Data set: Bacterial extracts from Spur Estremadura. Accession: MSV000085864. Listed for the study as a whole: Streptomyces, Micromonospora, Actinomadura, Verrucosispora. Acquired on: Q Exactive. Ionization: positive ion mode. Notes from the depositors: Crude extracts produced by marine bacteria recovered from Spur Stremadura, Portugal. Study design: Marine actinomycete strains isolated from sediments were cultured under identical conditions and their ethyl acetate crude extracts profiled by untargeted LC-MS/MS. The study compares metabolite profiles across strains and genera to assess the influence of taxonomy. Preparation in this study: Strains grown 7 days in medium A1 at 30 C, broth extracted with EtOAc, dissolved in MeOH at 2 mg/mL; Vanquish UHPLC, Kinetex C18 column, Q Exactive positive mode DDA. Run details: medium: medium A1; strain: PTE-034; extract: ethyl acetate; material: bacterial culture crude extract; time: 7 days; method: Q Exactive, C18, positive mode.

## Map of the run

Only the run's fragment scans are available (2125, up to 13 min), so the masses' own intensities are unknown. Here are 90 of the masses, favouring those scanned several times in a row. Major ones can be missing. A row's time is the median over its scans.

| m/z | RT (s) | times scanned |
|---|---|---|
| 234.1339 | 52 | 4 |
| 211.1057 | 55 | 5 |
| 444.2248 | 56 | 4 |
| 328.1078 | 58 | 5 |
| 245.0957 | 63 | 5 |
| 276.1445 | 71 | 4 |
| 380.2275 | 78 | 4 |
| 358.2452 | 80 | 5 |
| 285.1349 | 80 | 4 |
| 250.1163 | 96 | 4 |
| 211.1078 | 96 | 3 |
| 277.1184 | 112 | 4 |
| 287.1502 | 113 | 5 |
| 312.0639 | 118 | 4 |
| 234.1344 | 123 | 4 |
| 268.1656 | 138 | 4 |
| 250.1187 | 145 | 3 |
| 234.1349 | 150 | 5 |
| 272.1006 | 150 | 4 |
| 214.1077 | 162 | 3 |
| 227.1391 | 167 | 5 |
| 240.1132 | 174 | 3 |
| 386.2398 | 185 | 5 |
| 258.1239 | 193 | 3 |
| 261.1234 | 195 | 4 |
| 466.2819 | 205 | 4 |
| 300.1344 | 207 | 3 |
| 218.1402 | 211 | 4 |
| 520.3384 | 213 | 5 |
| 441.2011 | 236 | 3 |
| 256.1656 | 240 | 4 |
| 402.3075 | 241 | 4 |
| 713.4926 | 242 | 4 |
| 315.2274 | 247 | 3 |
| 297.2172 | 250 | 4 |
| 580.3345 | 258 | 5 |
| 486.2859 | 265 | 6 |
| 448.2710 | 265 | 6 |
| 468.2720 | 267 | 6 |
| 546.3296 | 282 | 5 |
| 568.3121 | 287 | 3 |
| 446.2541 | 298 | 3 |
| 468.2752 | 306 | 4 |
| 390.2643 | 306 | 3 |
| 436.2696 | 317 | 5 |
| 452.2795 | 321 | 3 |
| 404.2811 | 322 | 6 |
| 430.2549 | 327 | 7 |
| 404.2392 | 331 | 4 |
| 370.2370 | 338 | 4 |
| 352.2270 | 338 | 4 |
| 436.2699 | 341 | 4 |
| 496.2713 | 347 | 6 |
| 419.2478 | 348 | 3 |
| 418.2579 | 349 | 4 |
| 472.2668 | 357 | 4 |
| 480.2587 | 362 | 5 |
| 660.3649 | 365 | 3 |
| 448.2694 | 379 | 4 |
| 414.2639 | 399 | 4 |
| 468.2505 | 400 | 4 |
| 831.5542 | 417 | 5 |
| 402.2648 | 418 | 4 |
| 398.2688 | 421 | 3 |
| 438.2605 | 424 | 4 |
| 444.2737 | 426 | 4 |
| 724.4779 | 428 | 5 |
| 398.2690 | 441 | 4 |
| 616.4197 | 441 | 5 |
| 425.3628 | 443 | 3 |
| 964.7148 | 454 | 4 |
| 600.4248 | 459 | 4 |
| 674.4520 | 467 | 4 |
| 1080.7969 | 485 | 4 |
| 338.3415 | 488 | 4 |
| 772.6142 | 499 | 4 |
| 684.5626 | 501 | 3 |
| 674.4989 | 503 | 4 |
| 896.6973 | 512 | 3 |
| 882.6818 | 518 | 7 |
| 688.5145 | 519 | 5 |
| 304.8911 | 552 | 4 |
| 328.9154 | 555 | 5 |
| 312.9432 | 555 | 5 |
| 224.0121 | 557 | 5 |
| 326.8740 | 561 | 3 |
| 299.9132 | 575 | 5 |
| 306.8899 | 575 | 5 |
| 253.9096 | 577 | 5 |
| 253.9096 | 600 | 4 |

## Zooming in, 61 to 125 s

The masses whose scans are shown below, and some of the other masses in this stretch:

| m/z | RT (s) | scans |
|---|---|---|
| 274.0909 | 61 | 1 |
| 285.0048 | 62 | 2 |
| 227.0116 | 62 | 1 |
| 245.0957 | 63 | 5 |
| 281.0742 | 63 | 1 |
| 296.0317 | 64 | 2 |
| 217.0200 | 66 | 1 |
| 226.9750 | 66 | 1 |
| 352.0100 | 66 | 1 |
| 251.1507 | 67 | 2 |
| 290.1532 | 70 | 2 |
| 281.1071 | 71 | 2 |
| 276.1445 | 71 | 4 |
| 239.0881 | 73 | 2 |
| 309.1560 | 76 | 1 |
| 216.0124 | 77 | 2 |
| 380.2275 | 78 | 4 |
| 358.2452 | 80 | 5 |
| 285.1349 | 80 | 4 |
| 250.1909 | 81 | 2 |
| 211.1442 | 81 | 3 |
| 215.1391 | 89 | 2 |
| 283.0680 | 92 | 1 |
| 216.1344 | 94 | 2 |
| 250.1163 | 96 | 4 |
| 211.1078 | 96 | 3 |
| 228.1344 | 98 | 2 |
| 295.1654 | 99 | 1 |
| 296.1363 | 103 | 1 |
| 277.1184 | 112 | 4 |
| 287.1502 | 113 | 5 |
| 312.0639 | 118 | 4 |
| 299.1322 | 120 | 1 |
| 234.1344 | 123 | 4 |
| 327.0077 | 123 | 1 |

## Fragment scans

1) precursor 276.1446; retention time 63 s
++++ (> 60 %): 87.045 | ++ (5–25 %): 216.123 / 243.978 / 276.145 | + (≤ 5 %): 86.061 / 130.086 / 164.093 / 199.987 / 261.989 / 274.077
C12H22NO6+; most likely C12H21NO6 as [M+H]+. No structure assigned. This scan alone may not settle the call. Estimated probability 0.77.
Candidates for C12H21NO6 [M+H]+, with the chance of each:
2-[bis(2-acetyloxyethyl)amino]ethyl acetate, CC(=O)OCCN(CCOC(C)=O)CCOC(C)=O, p=0.35
1-[bis(1-acetyloxyethyl)amino]ethyl acetate, CC(=O)OC(C)N(C(C)OC(C)=O)C(C)OC(C)=O, p=0.04
not listed, p=0.61
Peaks:
276.145 C12H22NO6+ precursor
216.123 C10H18NO4+ (loss of C2H4O2)
87.045 C4H7O2+

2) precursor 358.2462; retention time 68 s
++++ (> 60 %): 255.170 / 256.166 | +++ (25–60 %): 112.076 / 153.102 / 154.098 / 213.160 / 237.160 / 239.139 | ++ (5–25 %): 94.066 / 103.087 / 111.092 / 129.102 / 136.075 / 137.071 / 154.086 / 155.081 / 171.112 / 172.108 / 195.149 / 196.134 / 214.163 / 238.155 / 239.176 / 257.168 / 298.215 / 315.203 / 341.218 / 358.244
C16H32N5O4+; most likely C16H31N5O4 as [M+H]+. No structure assigned. Estimated probability 0.83.
Peaks:
358.244 C16H32N5O4+ precursor
341.218 C16H29N4O4+ (loss of NH3)
315.203 C14H27N4O4+ (loss of C2H5N)
256.166 C12H22N3O3+
255.170 C13H23N2O3+
239.176 C13H23N2O2+
239.139 C12H19N2O3+
238.155 C12H20N3O2+
237.160 C13H21N2O2+
213.160 C11H21N2O2+
196.134 C11H18NO2+
195.149 C11H19N2O+
172.108 C7H14N3O2+
171.112 C8H15N2O2+
155.081 C7H11N2O2+
154.098 C7H12N3O+
154.086 C8H12NO2+
153.102 C8H13N2O+
137.071 C7H9N2O+
136.075 C8H10NO+
129.102 C6H13N2O+
112.076 C6H10NO+
111.092 C6H11N2+
103.087 C4H11N2O+
94.066 C6H8N+

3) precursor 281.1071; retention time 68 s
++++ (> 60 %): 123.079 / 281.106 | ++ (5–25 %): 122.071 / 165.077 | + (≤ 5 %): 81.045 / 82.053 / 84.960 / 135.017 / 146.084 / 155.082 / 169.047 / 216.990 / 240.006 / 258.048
[M+H]+ of C12H16N4O2S; best candidate, uncertain: Cc1ncc(Cn2c(C)c(CCO)sc2=O)c(N)n1. Estimated probability 0.65.
Candidates for C12H16N4O2S [M+H]+, with the chance of each:
Cc1ncc(Cn2c(C)c(CCO)sc2=O)c(N)n1, p=0.65
not listed, p=0.35
Peaks:
281.106 C12H17N4O2S+ precursor
165.077 C7H9N4O+
123.079 C6H9N3+•
122.071 C6H8N3+
81.045 C4H5N2+

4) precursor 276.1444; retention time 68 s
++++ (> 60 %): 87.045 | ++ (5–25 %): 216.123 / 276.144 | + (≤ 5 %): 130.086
Likely 2-[bis(2-acetyloxyethyl)amino]ethyl acetate, CC(=O)OCCN(CCOC(C)=O)CCOC(C)=O (C12H21NO6, [M+H]+). Estimated probability 0.76. Likely class: Carboxylic acids and derivatives.
Candidates for C12H21NO6 [M+H]+, with the chance of each:
2-[bis(2-acetyloxyethyl)amino]ethyl acetate, CC(=O)OCCN(CCOC(C)=O)CCOC(C)=O, p=0.76
not listed, p=0.24
Peaks:
276.144 C12H22NO6+ precursor
216.123 C10H18NO4+ (loss of C2H4O2)
87.045 C4H7O2+

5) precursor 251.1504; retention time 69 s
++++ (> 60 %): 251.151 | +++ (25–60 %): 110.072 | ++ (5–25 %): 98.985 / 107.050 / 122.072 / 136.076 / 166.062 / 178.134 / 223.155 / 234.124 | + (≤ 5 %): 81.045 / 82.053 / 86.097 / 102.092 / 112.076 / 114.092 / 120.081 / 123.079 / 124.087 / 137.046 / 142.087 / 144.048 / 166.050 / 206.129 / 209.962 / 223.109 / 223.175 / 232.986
Tentative composition C12H19N4O2+. Estimated probability 0.51.
Candidates for C12H18N4O2 [M+H]+, with the chance of each:
CC(=CCCO)N(C=O)Cc1cnc(C)nc1N, p=0.20
Cyclo(histidyl-leucyl), CC(C)CC1NC(=O)C(Cc2cnc[nH]2)NC1=O, p=0.12
not listed, p=0.68
Peaks:
251.151 C12H19N4O2+ precursor
234.124 C12H16N3O2+ (loss of NH3)
223.155 C11H19N4O+ (loss of CO)
206.129 C11H16N3O+ (loss of CH3NO)
178.134 C10H16N3+ (loss of C2H3NO2)
166.062 C7H8N3O2+ (loss of C5H11N)
142.087 C7H12NO2+
137.046 C5H5N4O+
136.076 C8H10NO+
124.087 C6H10N3+
123.079 C6H9N3+•
122.072 C6H8N3+
120.081 C8H10N+
114.092 C6H12NO+
110.072 C5H8N3+
107.050 C7H7O+
102.092 C5H12NO+
86.097 C5H12N+
81.045 C4H5N2+

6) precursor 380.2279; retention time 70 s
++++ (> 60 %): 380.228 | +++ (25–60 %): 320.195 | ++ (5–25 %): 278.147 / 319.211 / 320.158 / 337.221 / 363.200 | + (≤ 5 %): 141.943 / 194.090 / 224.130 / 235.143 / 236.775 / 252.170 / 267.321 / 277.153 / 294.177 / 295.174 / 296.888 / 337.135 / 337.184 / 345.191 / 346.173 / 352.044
Comes out with scan 2, and together they fit one molecule, C16H31N5O4, as [M+H]+ there and [M+Na]+ here. So this ion is probably C16H31N5NaO4+.
Peaks:
380.228 C16H31N5NaO4+ precursor
363.200 C16H28N4NaO4+ (loss of NH3)
337.221 C15H30N4NaO3+ (loss of HNCO)
337.184 C14H26N4NaO4+ (loss of C2H5N)
320.195 C15H27N3NaO3+ (loss of CH4N2O)
320.158 C14H23N3NaO4+ (loss of C2H8N2)
319.211 C15H28N4NaO2+ (loss of CH3NO2)
295.174 C12H24N4NaO3+ (loss of C4H7NO)
278.147 C12H21N3NaO3+
277.153 C13H22N2NaO3+
194.090 C7H13N3NaO2+

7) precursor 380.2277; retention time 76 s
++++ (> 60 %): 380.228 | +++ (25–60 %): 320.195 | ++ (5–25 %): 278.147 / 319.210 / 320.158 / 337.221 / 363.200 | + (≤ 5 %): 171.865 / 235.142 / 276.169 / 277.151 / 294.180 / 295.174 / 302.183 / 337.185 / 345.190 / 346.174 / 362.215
Elutes with scan 2, and together they fit one molecule, C16H31N5O4, as [M+H]+ there and [M+Na]+ here. The ion is then C16H31N5NaO4+.
Peaks:
380.228 C16H31N5NaO4+ precursor
363.200 C16H28N4NaO4+ (loss of NH3)
337.221 C15H30N4NaO3+ (loss of HNCO)
337.185 C14H26N4NaO4+ (loss of C2H5N)
320.195 C15H27N3NaO3+ (loss of CH4N2O)
320.158 C14H23N3NaO4+ (loss of C2H8N2)
319.210 C15H28N4NaO2+ (loss of CH3NO2)
295.174 C12H24N4NaO3+ (loss of C4H7NO)
294.180 C13H25N3NaO3+ (loss of C3H6N2O)
278.147 C12H21N3NaO3+

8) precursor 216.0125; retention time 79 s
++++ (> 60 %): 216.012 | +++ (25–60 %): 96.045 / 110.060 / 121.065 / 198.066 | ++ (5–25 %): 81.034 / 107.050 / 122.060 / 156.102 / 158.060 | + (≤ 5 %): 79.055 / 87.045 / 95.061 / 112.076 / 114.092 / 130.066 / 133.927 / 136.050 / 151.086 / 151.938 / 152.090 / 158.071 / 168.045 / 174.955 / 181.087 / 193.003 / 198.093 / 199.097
Unknown.

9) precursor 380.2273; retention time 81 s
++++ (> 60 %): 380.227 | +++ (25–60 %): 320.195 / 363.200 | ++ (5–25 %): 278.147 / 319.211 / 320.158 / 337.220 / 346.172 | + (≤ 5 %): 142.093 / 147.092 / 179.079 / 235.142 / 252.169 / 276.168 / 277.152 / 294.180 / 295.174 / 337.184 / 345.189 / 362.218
This mass peaks at the same time as that of scan 2, and together they fit one molecule, C16H31N5O4, as [M+H]+ there and [M+Na]+ here. The ion is then C16H31N5NaO4+.
Peaks:
380.227 C16H31N5NaO4+ precursor
363.200 C16H28N4NaO4+ (loss of NH3)
337.220 C15H30N4NaO3+ (loss of HNCO)
337.184 C14H26N4NaO4+ (loss of C2H5N)
320.195 C15H27N3NaO3+ (loss of CH4N2O)
320.158 C14H23N3NaO4+ (loss of C2H8N2)
319.211 C15H28N4NaO2+ (loss of CH3NO2)
295.174 C12H24N4NaO3+ (loss of C4H7NO)
278.147 C12H21N3NaO3+
179.079 C7H12N2NaO2+

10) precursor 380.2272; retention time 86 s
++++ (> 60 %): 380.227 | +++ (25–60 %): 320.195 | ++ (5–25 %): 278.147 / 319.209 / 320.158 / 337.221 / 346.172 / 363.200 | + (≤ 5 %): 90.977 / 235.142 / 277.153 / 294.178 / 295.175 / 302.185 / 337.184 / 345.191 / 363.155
This mass peaks at the same time as that of scan 2, and together they fit one molecule, C16H31N5O4, as [M+H]+ there and [M+Na]+ here. That would make the ion C16H31N5NaO4+.
Peaks:
380.227 C16H31N5NaO4+ precursor
363.200 C16H28N4NaO4+ (loss of NH3)
337.221 C15H30N4NaO3+ (loss of HNCO)
337.184 C14H26N4NaO4+ (loss of C2H5N)
320.195 C15H27N3NaO3+ (loss of CH4N2O)
320.158 C14H23N3NaO4+ (loss of C2H8N2)
319.209 C15H28N4NaO2+ (loss of CH3NO2)
295.175 C12H24N4NaO3+ (loss of C4H7NO)
278.147 C12H21N3NaO3+

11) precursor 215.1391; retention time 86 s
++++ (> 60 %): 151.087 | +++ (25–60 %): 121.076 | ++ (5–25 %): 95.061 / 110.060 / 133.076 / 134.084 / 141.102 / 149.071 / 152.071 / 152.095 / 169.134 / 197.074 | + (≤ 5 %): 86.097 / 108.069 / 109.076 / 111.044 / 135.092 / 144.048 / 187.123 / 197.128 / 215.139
C10H19N2O3+; most likely C10H18N2O3 as [M+H]+. No structure assigned. Estimated probability 0.77.
Peaks:
215.139 C10H19N2O3+ precursor
197.128 C10H17N2O2+ (loss of H2O)
169.134 C9H17N2O+ (loss of CH2O2)
152.071 C8H10NO2+
151.087 C8H11N2O+
149.071 C8H9N2O+
141.102 C7H13N2O+ (loss of C3H6O2)
133.076 C8H9N2+
121.076 C7H9N2+
110.060 C6H8NO+
95.061 C5H7N2+

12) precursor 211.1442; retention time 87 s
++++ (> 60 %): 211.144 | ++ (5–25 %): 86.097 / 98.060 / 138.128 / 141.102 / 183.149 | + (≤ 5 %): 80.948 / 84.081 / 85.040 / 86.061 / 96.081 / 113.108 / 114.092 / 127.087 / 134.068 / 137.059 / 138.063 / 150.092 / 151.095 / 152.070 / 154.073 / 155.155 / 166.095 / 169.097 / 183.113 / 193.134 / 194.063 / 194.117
C11H19N2O2+; most likely C11H18N2O2 as [M+H]+. No structure assigned. Estimated probability 1.00.
Candidates for C11H18N2O2 [M+H]+, with the chance of each:
Cyclo(proline-leucine), CC(C)CC1NC(=O)C2CCCN2C1=O, p=0.27
not listed, p=0.73
Peaks:
211.144 C11H19N2O2+ precursor
194.117 C11H16NO2+ (loss of NH3)
193.134 C11H17N2O+ (loss of H2O)
183.149 C10H19N2O+ (loss of CO)
183.113 C9H15N2O2+ (loss of C2H4)
169.097 C8H13N2O2+ (loss of C3H6)
155.155 C9H19N2+ (loss of C2O2)
152.070 C8H10NO2+ (loss of C3H9N)
150.092 C9H12NO+ (loss of C2H7NO)
141.102 C7H13N2O+ (loss of C4H6O)
138.128 C9H16N+ (loss of C2H3NO2)
137.059 C8H9O2+ (loss of C3H10N2)
127.087 C6H11N2O+ (loss of C5H8O)
114.092 C6H12NO+ (loss of C5H7NO)
113.108 C6H13N2+ (loss of C5H6O2)
98.060 C5H8NO+
96.081 C6H10N+
86.097 C5H12N+
86.061 C4H8NO+
85.040 C3H5N2O+
84.081 C5H10N+

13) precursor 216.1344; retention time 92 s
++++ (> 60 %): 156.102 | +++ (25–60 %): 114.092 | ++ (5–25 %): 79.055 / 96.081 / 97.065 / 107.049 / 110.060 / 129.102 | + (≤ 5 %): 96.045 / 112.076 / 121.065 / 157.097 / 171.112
C9H18N3O3+; most likely C9H17N3O3 as [M+H]+. No structure assigned. Estimated probability 0.75.
Peaks:
156.102 C8H14NO2+ (loss of CH4N2O)
129.102 C6H13N2O+ (loss of C3H5NO2)
114.092 C6H12NO+
110.060 C6H8NO+
107.049 C7H7O+
97.065 C6H9O+
96.081 C6H10N+
79.055 C6H7+

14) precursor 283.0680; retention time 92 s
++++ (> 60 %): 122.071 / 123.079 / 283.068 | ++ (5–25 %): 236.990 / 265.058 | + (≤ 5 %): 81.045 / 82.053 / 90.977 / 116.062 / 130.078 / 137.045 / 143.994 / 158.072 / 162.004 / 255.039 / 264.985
C11H15N4OS2+; most likely C11H14N4OS2 as [M+H]+. No structure assigned. Estimated probability 0.91.
Candidates for C11H14N4OS2 [M+H]+, with the chance of each:
Cc1ncc(Cn2c(C)c(CO)sc2=S)c(N)n1 (in silico), p=0.23
not listed, p=0.77
Peaks:
283.068 C11H15N4OS2+ precursor
265.058 C11H13N4S2+ (loss of H2O)
162.004 C5H8NOS2+
143.994 C5H6NS2+
123.079 C6H9N3+•
122.071 C6H8N3+

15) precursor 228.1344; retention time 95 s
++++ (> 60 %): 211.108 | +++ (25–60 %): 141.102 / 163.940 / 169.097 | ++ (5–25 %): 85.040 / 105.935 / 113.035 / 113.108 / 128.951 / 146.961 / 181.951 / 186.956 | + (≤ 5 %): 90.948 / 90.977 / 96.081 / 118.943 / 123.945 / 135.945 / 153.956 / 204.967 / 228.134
C10H18N3O3+; most likely C10H17N3O3 as [M+H]+. No structure assigned. Estimated probability 0.96.
Candidates for C10H17N3O3 [M+H]+, with the chance of each:
CC(C)CC1NC(=O)C(CC(N)=O)NC1=O, p=0.22
Cordycedipeptide A, CCC(C)C1NC(=O)C(CC(N)=O)NC1=O, p=0.09
not listed, p=0.69
Peaks:
228.134 C10H18N3O3+ precursor
211.108 C10H15N2O3+ (loss of NH3)
169.097 C8H13N2O2+ (loss of C2H5NO)
141.102 C7H13N2O+ (loss of C3H5NO2)
113.108 C6H13N2+
113.035 C4H5N2O2+
85.040 C3H5N2O+

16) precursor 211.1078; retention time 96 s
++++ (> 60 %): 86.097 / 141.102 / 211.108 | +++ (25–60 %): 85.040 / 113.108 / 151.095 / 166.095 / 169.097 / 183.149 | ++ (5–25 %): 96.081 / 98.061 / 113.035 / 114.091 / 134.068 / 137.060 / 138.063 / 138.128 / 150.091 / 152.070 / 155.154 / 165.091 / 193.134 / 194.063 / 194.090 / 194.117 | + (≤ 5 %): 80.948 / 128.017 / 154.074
Comes out with scan 15, and together they fit one molecule, C10H17N3O3, as [M+H]+ there and [M+H-NH3]+ here. So this ion is probably C10H15N2O3+.
Peaks:
211.108 C10H15N2O3+ precursor
169.097 C8H13N2O2+ (loss of C2H2O)
152.070 C8H10NO2+ (loss of C2H5NO)
150.091 C9H12NO+ (loss of CH3NO2)
141.102 C7H13N2O+ (loss of C3H2O2)
137.060 C8H9O2+ (loss of C2H6N2O)
114.091 C6H12NO+ (loss of C4H3NO2)
113.108 C6H13N2+ (loss of C4H2O3)
113.035 C4H5N2O2+ (loss of C6H10O)
98.061 C5H8NO+
96.081 C6H10N+
86.097 C5H12N+
85.040 C3H5N2O+

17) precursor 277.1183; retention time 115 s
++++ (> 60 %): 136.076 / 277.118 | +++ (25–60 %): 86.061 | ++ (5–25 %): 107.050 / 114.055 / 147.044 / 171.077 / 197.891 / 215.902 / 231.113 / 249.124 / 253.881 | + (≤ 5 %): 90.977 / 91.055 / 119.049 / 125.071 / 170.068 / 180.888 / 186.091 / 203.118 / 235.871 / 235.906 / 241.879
Composition C14H17N2O4+; not identified further. Estimated probability 1.00. Likely class: Carboxylic acids and derivatives.
Peaks:
277.118 C14H17N2O4+ precursor
249.124 C13H17N2O3+ (loss of CO)
231.113 C13H15N2O2+ (loss of CH2O2)
203.118 C12H15N2O+ (loss of C2H2O3)
171.077 C7H11N2O3+
147.044 C9H7O2+
136.076 C8H10NO+
114.055 C5H8NO2+
107.050 C7H7O+
86.061 C4H8NO+

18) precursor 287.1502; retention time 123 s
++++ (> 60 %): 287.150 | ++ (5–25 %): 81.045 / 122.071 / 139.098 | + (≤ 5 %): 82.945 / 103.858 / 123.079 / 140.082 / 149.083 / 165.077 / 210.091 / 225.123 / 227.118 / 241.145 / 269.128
C15H19N4O2+; most likely C15H18N4O2 as [M+H]+. No structure assigned. Estimated probability 0.95.
Candidates for C15H18N4O2 [M+H]+, with the chance of each:
Cc1ncc(CNC(=O)C(O)Cc2ccccc2)c(N)n1 (in silico), p=0.23
not listed, p=0.77
Peaks:
287.150 C15H19N4O2+ precursor
241.145 C14H17N4+ (loss of CH2O2)
227.118 C14H15N2O+ (loss of CH4N2O)
210.091 C14H12NO+ (loss of CH7N3O)
165.077 C7H9N4O+
140.082 C6H10N3O+
139.098 C6H11N4+
122.071 C6H8N3+
81.045 C4H5N2+

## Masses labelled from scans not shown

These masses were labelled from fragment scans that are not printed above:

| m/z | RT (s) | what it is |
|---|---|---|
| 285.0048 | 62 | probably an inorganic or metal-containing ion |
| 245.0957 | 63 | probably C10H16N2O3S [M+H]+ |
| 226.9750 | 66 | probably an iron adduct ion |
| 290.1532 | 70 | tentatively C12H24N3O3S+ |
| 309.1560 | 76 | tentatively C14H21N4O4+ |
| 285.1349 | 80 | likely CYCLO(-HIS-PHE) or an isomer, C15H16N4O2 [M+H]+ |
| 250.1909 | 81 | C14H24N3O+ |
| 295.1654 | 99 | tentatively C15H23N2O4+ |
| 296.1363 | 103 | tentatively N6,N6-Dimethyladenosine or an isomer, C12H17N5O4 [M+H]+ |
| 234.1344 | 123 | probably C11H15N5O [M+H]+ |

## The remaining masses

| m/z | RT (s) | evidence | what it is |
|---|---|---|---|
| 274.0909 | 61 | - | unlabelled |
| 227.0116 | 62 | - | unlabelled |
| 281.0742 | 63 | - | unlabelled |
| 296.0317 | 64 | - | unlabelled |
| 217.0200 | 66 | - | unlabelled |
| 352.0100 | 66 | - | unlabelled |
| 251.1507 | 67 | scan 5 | tentatively C12H19N4O2+ |
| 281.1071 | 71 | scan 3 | tentatively Cc1ncc(Cn2c(C)c(CCO)sc2=O)c(N)n1, C12H16N4O2S [M+H]+ |
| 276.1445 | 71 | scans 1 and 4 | likely 2-[bis(2-acetyloxyethyl)amino]ethyl acetate, C12H21NO6 [M+H]+, usually a lab contaminant |
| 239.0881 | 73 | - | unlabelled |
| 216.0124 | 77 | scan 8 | unlabelled |
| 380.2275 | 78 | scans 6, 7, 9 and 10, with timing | probably [M+Na]+ of the molecule that gives 358.2452 (C16H31N5O4) |
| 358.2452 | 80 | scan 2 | probably C16H31N5O4 [M+H]+ |
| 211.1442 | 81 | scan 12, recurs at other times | probably C11H18N2O2 [M+H]+ (perhaps background, or a peak's tail) |
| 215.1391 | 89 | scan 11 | probably C10H18N2O3 [M+H]+ |
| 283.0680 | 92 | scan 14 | probably C11H14N4OS2 [M+H]+ |
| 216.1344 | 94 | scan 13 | probably C9H17N3O3 [M+H]+ |
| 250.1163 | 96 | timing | probably [M+Na]+ of the molecule that gives 228.1344 (C10H17N3O3) |
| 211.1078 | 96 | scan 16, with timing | probably [M+H-NH3]+ of the molecule that gives 228.1344 (C10H17N3O3) |
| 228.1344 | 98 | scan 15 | probably C10H17N3O3 [M+H]+ |
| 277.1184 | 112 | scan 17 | C14H17N2O4+ |
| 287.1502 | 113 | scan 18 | probably C15H18N4O2 [M+H]+ |
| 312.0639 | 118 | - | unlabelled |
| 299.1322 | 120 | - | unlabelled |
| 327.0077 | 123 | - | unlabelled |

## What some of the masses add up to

- At 80 s, 2 masses probably come from one molecule, C16H31N5O4: 358.2452 [M+H]+ and 380.2275 [M+Na]+.
- At 98 s, 3 masses probably come from one molecule, C10H17N3O3: 228.1344 [M+H]+, 250.1163 [M+Na]+ and 211.1078 [M+H-NH3]+.